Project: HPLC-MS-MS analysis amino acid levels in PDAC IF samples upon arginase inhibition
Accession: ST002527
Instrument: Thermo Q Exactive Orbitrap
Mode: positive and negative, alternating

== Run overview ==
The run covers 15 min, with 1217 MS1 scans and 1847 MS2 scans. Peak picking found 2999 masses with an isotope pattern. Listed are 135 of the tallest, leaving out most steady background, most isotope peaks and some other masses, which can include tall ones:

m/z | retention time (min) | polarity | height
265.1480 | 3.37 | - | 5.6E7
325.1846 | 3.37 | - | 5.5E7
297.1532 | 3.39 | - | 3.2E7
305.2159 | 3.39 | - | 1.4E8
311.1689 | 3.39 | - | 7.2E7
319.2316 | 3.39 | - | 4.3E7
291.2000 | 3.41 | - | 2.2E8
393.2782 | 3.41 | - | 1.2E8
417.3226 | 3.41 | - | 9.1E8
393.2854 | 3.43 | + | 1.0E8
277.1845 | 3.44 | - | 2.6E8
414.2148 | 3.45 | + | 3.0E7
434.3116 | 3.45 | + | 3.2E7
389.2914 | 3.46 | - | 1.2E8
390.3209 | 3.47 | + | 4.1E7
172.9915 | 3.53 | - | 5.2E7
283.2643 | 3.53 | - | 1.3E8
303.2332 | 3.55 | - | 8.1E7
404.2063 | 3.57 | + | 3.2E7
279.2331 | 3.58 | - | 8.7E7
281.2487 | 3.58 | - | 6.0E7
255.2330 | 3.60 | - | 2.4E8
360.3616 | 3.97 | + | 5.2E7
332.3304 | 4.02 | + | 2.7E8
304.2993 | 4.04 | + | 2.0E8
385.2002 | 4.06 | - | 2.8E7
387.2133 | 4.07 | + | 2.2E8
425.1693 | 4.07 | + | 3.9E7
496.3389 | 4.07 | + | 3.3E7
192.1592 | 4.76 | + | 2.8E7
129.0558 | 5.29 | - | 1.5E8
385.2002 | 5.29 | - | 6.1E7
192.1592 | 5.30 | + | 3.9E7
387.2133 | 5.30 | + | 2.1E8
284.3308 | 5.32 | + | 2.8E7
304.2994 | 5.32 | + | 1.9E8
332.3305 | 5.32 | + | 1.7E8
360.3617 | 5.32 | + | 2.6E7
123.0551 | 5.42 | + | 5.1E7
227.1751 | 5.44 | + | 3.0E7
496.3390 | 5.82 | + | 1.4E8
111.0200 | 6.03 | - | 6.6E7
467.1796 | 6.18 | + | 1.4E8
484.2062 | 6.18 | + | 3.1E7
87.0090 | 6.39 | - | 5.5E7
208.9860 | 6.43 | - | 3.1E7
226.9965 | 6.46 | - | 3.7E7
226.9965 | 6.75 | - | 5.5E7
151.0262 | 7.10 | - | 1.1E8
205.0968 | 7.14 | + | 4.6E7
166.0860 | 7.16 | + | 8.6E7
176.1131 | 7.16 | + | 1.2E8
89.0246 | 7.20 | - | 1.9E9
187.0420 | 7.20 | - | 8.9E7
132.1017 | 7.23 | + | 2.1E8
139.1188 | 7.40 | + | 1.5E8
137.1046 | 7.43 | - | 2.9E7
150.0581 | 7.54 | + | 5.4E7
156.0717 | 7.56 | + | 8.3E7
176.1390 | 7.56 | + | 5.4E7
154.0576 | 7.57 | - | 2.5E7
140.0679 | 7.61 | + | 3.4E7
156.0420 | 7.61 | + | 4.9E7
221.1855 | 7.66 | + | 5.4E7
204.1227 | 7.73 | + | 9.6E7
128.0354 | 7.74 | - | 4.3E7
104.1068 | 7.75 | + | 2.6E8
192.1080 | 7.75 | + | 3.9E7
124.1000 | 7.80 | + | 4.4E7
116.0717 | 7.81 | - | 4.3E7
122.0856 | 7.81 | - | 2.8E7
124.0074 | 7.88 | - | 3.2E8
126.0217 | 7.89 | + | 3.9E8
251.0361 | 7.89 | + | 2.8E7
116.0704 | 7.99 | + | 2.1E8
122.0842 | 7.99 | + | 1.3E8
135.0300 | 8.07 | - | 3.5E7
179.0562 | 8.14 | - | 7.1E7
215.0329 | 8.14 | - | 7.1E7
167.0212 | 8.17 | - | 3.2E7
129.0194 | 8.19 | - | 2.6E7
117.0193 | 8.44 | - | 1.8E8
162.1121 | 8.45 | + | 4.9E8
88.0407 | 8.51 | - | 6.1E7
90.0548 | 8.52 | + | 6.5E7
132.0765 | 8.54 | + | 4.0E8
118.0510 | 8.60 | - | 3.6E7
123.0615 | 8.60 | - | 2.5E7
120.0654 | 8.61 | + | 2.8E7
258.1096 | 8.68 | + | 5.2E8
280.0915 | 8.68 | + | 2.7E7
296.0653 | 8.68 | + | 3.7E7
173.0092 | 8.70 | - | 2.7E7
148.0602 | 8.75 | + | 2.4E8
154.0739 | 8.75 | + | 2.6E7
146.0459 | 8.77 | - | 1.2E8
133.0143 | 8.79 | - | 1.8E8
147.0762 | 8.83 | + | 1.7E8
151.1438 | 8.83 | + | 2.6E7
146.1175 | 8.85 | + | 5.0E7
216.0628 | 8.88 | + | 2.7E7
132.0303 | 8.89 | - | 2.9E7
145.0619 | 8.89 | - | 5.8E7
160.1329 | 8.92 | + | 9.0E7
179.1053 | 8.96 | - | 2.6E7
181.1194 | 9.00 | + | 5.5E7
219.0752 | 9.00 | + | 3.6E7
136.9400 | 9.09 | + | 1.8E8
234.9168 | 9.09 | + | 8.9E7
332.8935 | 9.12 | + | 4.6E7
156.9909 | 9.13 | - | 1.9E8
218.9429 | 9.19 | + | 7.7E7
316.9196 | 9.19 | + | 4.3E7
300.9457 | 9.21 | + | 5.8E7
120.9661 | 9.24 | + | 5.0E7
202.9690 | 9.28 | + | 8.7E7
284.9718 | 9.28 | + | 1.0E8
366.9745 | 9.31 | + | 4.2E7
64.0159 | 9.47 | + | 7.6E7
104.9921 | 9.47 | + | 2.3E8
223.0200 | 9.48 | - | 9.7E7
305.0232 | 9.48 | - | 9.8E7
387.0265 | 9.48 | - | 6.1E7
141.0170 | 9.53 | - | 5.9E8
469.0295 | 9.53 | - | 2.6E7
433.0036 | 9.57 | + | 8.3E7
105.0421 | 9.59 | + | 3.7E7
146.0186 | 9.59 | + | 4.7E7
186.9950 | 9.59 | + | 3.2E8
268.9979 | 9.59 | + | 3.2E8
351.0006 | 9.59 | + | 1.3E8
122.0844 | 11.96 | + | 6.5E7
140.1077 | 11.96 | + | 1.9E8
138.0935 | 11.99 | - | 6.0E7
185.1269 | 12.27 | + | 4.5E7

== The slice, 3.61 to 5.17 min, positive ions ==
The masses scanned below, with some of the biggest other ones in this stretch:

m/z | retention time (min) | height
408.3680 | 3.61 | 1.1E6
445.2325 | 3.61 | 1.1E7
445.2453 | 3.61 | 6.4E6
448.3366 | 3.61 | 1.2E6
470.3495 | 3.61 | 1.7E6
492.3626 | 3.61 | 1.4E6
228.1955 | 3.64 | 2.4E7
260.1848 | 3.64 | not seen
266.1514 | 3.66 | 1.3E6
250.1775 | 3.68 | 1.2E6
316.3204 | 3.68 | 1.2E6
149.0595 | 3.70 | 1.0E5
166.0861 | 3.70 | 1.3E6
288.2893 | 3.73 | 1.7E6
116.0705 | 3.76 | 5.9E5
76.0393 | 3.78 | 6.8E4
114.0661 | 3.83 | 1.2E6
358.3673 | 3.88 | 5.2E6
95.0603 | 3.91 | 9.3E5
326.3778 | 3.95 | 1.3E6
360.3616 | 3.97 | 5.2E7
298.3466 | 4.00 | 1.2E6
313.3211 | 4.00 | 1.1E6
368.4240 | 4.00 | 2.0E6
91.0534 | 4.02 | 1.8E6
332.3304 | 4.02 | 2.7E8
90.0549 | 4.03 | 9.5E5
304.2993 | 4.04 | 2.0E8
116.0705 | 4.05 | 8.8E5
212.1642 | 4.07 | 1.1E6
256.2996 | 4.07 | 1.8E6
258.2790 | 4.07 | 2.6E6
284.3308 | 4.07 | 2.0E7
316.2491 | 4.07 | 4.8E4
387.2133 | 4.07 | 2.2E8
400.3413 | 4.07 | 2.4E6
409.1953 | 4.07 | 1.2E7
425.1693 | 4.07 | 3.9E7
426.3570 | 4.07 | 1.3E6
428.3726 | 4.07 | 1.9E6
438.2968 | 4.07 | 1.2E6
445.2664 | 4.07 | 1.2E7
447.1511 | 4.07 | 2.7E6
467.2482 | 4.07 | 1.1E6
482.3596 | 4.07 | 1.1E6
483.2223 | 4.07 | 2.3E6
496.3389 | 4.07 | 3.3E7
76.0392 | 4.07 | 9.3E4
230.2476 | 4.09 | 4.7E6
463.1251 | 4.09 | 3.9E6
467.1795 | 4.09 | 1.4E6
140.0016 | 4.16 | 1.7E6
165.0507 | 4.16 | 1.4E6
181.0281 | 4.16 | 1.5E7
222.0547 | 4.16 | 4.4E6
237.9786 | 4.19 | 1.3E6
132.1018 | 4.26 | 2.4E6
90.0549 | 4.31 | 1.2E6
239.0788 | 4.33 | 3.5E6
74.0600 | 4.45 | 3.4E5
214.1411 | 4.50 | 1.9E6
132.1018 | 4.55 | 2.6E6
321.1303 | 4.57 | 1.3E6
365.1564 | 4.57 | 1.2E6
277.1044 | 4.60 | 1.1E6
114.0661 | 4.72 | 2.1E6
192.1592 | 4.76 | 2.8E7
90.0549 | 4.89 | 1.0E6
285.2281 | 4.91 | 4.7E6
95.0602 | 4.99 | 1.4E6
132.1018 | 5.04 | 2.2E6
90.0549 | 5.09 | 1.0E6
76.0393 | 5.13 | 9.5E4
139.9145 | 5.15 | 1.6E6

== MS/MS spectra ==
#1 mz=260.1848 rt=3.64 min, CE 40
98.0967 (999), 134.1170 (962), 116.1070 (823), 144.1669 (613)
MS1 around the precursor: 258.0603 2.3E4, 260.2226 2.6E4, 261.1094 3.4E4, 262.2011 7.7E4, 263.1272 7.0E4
Best ion formula, uncertain: C13H26NO4+. Estimated probability 0.79. Class: Carboxylic acids and derivatives.
Peaks: 134.1170: C6H16NO2+ | 116.1070: C6H14NO+ | 98.0967: C6H12N+

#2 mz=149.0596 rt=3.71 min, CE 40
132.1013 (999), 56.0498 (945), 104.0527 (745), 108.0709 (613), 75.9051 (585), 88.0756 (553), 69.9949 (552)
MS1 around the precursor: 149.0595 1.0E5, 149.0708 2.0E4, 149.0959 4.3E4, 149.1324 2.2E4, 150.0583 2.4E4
C9H9O2+; most likely C9H8O2 as [M+H]+. No structure assigned. Much of the strong signal is not assigned to this ion.

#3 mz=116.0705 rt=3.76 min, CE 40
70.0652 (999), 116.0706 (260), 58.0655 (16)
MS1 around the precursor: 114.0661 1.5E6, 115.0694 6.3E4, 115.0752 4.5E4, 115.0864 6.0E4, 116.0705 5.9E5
[M+H]+ of C5H9NO2; best candidate, uncertain: Proline, O=C(O)C1CCCN1. Estimated probability 0.59. Class: Carboxylic acids and derivatives.
Chance of each structure for C5H9NO2 [M+H]+: Proline, O=C(O)C1CCCN1, p=0.59 | none of these, p=0.41
Peaks: 116.0706: precursor | 70.0652: C4H8N+

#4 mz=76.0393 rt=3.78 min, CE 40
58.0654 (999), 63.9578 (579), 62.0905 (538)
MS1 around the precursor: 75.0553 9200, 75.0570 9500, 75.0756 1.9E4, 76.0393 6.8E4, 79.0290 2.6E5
Composition C2H6NO2+; not identified further. Much of the strong signal is not assigned to this ion.

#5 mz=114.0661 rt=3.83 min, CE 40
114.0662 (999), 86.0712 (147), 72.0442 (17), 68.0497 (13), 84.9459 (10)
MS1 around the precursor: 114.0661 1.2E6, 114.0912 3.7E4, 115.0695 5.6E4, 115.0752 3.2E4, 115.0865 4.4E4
C4H8N3O+; most likely C4H7N3O as [M+H]+. No structure assigned. Estimated probability 0.89.
Chance of each structure for C4H7N3O [M+H]+: Creatinine, Cn1cc(O)nc1N, p=0.16 | none of these, p=0.84
Peaks: 114.0662: precursor | 86.0712: C3H8N3+ | 72.0442: C3H6NO+

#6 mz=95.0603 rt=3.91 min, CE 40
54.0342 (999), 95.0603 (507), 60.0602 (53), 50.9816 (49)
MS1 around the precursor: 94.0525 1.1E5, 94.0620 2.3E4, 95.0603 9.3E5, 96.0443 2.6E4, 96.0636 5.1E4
Composition C5H7N2+; not identified further. This scan alone may not settle the call. Estimated probability 0.98.
Peaks: 95.0603: precursor | 54.0342: C3H4N+

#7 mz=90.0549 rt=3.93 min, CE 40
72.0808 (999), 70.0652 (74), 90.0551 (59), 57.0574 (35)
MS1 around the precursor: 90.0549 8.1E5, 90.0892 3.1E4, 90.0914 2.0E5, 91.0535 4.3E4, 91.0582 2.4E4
Composition C3H8NO2+; not identified further. Much of the strong signal is not assigned to this ion.

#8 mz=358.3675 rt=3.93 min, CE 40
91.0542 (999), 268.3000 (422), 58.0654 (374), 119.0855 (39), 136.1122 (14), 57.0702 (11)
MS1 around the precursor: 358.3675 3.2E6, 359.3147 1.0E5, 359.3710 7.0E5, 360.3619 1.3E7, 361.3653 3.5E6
Best ion formula, uncertain: C22H48NO2+.

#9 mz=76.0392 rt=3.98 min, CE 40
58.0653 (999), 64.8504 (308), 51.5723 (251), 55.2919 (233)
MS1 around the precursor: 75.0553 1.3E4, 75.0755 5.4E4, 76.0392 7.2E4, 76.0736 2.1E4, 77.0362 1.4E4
Best ion formula, uncertain: C2H6NO2+. This scan alone may not settle the call. Much of the strong signal is not assigned to this ion.

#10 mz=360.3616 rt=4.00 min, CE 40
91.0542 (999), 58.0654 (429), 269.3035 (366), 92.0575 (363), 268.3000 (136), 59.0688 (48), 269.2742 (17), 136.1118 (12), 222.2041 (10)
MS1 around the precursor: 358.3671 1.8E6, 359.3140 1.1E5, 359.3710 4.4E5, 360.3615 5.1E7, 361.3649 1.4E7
Cetalkonium, CCCCCCCCCCCCCCCC[N+](C)(C)Cc1ccccc1 or a close isomer (C25H46N, [M]+). Estimated probability 0.90. Class: Benzene and substituted derivatives. This scan alone may not settle the call.
Peaks: 268.3000: C18H38N+ | 91.0542: C7H7+ | 58.0654: C3H8N+

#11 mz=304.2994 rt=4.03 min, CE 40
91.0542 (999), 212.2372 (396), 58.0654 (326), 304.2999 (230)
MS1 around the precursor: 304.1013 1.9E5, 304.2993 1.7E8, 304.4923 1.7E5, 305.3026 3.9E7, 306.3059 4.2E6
[M]+ of C21H38N; a weak lead is Benzododecinium, CCCCCCCCCCCC[N+](C)(C)Cc1ccccc1 or something close to it. Estimated probability 0.66. Class: Benzene and substituted derivatives.
Peaks: 304.2999: precursor | 212.2372: C14H30N+ | 91.0542: C7H7+ | 58.0654: C3H8N+

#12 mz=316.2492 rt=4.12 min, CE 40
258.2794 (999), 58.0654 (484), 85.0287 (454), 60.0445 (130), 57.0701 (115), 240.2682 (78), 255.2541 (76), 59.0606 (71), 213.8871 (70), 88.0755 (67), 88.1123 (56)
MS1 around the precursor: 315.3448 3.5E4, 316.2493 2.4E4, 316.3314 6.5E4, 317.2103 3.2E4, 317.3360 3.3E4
Small ions: 88.1123 C5H14N+, 88.0755 C4H10NO+, 85.0287 C4H5O2+, 60.0445 C2H6NO+, 59.0606 C2H7N2+, 58.0654 C3H8N+, 57.0701 C4H9+. The spectrum may be mixed.

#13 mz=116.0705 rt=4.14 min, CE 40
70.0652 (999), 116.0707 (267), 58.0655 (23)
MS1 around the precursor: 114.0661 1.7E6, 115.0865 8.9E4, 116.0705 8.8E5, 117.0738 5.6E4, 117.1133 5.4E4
[M+H]+ of C5H9NO2; best candidate, uncertain: Proline, O=C(O)C1CCCN1. Estimated probability 0.59. Class: Carboxylic acids and derivatives.
Chance of each structure for C5H9NO2 [M+H]+: Proline, O=C(O)C1CCCN1, p=0.59 | none of these, p=0.41
Peaks: 116.0707: precursor | 70.0652: C4H8N+

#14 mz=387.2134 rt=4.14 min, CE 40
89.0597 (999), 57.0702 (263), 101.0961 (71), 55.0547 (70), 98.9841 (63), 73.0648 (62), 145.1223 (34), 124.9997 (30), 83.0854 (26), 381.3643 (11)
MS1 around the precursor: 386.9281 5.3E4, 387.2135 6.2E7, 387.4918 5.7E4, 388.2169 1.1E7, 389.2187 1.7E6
[M+H]+ of C16H35O8P; best candidate, uncertain: bis[2-(2-butoxyethoxy)ethyl] hydrogen phosphate, CCCCOCCOCCOP(=O)(O)OCCOCCOCCCC. Estimated probability 0.70. Class: Organic phosphoric acids and derivatives.
Chance of each structure for C16H35O8P [M+H]+: bis[2-(2-butoxyethoxy)ethyl] hydrogen phosphate, CCCCOCCOCCOP(=O)(O)OCCOCCOCCCC, p=0.70 | none of these, p=0.30
Peaks: 101.0961: C6H13O+ | 98.9841: H4O4P+ | 89.0597: C4H9O2+ | 73.0648: C4H9O+ | 57.0702: C4H9+ | 55.0547: C4H7+

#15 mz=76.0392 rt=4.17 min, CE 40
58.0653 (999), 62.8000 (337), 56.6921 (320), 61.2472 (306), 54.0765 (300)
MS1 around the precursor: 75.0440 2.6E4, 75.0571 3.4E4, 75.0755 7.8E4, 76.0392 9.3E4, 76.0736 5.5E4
Best ion formula, uncertain: C2H6NO2+. This scan alone may not settle the call. Much of the strong signal is not assigned to this ion.

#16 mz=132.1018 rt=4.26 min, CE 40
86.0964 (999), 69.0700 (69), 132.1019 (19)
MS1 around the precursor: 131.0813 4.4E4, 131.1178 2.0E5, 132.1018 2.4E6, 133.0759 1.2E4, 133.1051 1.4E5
[M+H]+ of C6H13NO2; a weak lead is Isoleucine, CCC(C)C(N)C(=O)O or something close to it. Estimated probability 0.53. Class: Carboxylic acids and derivatives.
Chance of each structure for C6H13NO2 [M+H]+: Isoleucine, CCC(C)C(N)C(=O)O, p=0.32 | Leucine, CC(C)CC(N)C(=O)O, p=0.09 | Norleucine, CCCCC(N)C(=O)O, p=0.03 | none of these, p=0.56
Peaks: 132.1019: precursor | 86.0964: C5H12N+ | 69.0700: C5H9+

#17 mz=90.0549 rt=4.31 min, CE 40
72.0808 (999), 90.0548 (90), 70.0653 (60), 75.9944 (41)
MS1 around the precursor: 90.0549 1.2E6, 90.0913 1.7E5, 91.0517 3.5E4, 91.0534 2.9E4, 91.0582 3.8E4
Composition C3H8NO2+; not identified further. Much of the strong signal is not assigned to this ion.

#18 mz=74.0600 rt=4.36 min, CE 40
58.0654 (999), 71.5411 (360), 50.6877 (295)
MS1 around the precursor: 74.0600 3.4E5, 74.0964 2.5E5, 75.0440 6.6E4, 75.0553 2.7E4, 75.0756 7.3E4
Composition C3H8NO+; not identified further. This scan alone may not settle the call.

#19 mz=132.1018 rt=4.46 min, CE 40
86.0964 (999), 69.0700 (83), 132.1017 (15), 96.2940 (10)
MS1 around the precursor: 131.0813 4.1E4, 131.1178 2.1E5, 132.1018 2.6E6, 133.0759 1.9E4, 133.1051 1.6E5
[M+H]+ of C6H13NO2; a weak lead is Isoleucine, CCC(C)C(N)C(=O)O or something close to it. Estimated probability 0.53. Class: Carboxylic acids and derivatives.
Chance of each structure for C6H13NO2 [M+H]+: Isoleucine, CCC(C)C(N)C(=O)O, p=0.32 | Leucine, CC(C)CC(N)C(=O)O, p=0.09 | Norleucine, CCCCC(N)C(=O)O, p=0.03 | none of these, p=0.56
Peaks: 132.1017: precursor | 86.0964: C5H12N+ | 69.0700: C5H9+

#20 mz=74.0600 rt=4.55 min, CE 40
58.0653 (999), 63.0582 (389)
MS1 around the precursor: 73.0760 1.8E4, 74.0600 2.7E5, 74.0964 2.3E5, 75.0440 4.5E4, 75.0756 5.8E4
Composition C3H8NO+; not identified further. This scan alone may not settle the call.

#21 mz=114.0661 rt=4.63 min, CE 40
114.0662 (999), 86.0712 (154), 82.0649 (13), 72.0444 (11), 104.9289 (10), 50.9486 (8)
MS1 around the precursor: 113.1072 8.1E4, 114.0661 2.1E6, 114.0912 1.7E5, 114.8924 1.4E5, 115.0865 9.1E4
C4H8N3O+; most likely C4H7N3O as [M+H]+. No structure assigned. Estimated probability 0.89.
Chance of each structure for C4H7N3O [M+H]+: Creatinine, Cn1cc(O)nc1N, p=0.25 | none of these, p=0.75
Peaks: 114.0662: precursor | 86.0712: C3H8N3+ | 72.0444: C3H6NO+

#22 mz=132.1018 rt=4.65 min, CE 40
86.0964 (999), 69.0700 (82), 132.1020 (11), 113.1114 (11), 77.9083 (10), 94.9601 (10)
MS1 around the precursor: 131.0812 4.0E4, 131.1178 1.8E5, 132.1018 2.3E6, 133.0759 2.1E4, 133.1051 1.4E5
C6H14NO2+; most likely C6H13NO2 as [M+H]+. No structure assigned. Estimated probability 0.83. Class: Carboxylic acids and derivatives.
Chance of each structure for C6H13NO2 [M+H]+: Leucine, CC(C)CC(N)C(=O)O, p=0.34 | Norleucine, CCCCC(N)C(=O)O, p=0.10 | none of these, p=0.56
Peaks: 132.1020: precursor | 86.0964: C5H12N+ | 69.0700: C5H9+

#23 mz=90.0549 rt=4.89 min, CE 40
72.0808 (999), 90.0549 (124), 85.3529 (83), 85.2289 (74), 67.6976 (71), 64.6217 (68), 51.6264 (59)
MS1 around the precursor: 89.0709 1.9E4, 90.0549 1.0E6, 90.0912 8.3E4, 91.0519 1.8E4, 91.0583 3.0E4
Composition C3H8NO2+; not identified further. This scan alone may not settle the call. Much of the strong signal is not assigned to this ion.

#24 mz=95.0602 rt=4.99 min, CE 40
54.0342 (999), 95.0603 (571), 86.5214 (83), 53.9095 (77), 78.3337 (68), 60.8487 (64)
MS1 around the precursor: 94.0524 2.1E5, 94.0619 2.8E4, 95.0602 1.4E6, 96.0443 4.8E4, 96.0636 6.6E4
Composition C5H7N2+; not identified further. This scan alone may not settle the call. Estimated probability 0.96.
Peaks: 95.0603: precursor | 54.0342: C3H4N+

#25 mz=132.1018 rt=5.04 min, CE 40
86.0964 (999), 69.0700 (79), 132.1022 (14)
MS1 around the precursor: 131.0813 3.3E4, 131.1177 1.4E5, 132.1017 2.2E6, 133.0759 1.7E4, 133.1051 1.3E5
[M+H]+ of C6H13NO2; a weak lead is Isoleucine, CCC(C)C(N)C(=O)O or something close to it. Estimated probability 0.53. Class: Carboxylic acids and derivatives.
Chance of each structure for C6H13NO2 [M+H]+: Isoleucine, CCC(C)C(N)C(=O)O, p=0.32 | Leucine, CC(C)CC(N)C(=O)O, p=0.09 | Norleucine, CCCCC(N)C(=O)O, p=0.03 | none of these, p=0.56
Peaks: 132.1022: precursor | 86.0964: C5H12N+ | 69.0700: C5H9+

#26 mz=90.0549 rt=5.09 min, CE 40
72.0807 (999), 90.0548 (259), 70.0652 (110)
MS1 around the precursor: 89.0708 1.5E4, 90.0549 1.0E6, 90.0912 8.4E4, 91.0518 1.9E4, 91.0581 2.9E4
Composition C3H8NO2+; not identified further. Much of the strong signal is not assigned to this ion.

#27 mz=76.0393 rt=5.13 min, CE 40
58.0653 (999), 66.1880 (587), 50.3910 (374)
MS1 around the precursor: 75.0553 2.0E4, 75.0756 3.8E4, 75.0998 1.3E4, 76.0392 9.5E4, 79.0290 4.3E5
Best ion formula, uncertain: C2H6NO2+. This scan alone may not settle the call. Much of the strong signal is not assigned to this ion.

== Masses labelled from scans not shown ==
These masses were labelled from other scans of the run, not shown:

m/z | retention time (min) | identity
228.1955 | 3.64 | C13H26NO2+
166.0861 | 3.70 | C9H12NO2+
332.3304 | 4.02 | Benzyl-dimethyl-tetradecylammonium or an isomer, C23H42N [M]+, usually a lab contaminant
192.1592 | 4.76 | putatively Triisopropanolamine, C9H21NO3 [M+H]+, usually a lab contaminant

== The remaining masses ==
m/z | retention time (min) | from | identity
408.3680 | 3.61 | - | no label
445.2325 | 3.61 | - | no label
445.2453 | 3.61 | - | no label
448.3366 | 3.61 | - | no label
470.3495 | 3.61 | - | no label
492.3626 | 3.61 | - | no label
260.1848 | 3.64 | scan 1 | tentatively C13H26NO4+ (not in the survey scan, so doubtful)
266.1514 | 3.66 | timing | probably [M+K]+ of the molecule that gives 228.1955 (C13H25NO2)
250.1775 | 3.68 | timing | probably [M+Na]+ of the molecule that gives 228.1955 (C13H25NO2)
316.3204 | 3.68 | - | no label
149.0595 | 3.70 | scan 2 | probably C9H8O2 [M+H]+ (the spectrum may be mixed)
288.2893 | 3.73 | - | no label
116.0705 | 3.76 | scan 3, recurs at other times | tentatively Proline, C5H9NO2 [M+H]+ (perhaps background, or a peak's tail)
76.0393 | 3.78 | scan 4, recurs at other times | probably C2H6NO2+ (the spectrum may be mixed) (perhaps background, or a peak's tail)
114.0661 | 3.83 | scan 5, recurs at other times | probably C4H7N3O [M+H]+ (perhaps background, or a peak's tail)
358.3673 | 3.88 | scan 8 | tentatively C22H48NO2+
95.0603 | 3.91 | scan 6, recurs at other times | probably C5H7N2+ (perhaps background, or a peak's tail)
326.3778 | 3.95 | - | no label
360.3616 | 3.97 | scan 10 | likely Cetalkonium or an isomer, C25H46N [M]+, usually a lab contaminant
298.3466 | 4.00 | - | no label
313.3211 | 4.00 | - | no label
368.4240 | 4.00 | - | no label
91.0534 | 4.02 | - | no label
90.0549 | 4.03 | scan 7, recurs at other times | probably C3H8NO2+ (the spectrum may be mixed) (perhaps background, or a peak's tail)
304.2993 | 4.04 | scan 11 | tentatively Benzododecinium or an isomer, C21H38N [M]+, usually a lab contaminant
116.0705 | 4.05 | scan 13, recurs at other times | tentatively Proline, C5H9NO2 [M+H]+ (perhaps background, or a peak's tail)
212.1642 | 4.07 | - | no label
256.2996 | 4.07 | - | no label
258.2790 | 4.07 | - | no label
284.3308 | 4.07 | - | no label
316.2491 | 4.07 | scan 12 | no label
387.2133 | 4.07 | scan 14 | tentatively bis[2-(2-butoxyethoxy)ethyl] hydrogen phosphate, C16H35O8P [M+H]+, usually a lab contaminant
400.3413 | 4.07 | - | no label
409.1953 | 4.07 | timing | probably [M+Na]+ of the molecule that gives 387.2133 (C16H35O8P), usually a lab contaminant
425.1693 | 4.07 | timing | probably [M+K]+ of the molecule that gives 387.2133 (C16H35O8P), usually a lab contaminant
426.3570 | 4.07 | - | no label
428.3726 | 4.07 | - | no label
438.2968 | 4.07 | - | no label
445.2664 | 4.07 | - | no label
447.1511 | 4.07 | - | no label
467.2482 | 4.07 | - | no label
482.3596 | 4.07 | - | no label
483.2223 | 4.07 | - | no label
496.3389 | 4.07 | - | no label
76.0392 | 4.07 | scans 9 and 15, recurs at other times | tentatively C2H6NO2+ (the spectrum may be mixed) (perhaps background, or a peak's tail)
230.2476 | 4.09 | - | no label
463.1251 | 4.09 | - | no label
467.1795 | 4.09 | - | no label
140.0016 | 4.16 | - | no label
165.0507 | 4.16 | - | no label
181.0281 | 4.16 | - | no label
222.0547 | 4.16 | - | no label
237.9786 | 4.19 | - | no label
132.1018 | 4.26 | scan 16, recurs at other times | tentatively Isoleucine or an isomer, C6H13NO2 [M+H]+ (perhaps background, or a peak's tail)
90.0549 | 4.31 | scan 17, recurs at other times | probably C3H8NO2+ (the spectrum may be mixed) (perhaps background, or a peak's tail)
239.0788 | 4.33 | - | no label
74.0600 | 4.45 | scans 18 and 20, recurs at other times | probably C3H8NO+ (perhaps background, or a peak's tail)
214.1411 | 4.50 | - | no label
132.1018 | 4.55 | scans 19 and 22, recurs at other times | tentatively Isoleucine or an isomer, C6H13NO2 [M+H]+ (perhaps background, or a peak's tail)
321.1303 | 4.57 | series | likely a PEG-type polymer or detergent, in a series 44.026 Da apart in neutral mass
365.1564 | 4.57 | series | likely a PEG-type polymer or detergent, in a series 44.026 Da apart in neutral mass
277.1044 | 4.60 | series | likely a PEG-type polymer or detergent, in a series 44.026 Da apart in neutral mass
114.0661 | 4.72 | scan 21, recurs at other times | probably C4H7N3O [M+H]+ (perhaps background, or a peak's tail)
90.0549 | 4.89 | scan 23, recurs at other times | probably C3H8NO2+ (the spectrum may be mixed) (perhaps background, or a peak's tail)
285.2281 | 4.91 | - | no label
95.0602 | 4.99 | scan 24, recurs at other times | probably C5H7N2+ (perhaps background, or a peak's tail)
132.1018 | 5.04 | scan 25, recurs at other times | tentatively Isoleucine or an isomer, C6H13NO2 [M+H]+ (perhaps background, or a peak's tail)
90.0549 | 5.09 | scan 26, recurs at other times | probably C3H8NO2+ (the spectrum may be mixed) (perhaps background, or a peak's tail)
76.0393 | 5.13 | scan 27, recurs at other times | tentatively C2H6NO2+ (the spectrum may be mixed) (perhaps background, or a peak's tail)
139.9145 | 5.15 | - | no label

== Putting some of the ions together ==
- At 3.64 min, 3 masses probably come from one molecule, C13H25NO2: 228.1955 [M+H]+, 250.1775 [M+Na]+ and 266.1514 [M+K]+.
- At 4.07 min, 3 masses probably come from one molecule, tentatively bis[2-(2-butoxyethoxy)ethyl] hydrogen phosphate (C16H35O8P), usually a lab contaminant: 387.2133 [M+H]+, 409.1953 [M+Na]+ and 425.1693 [M+K]+.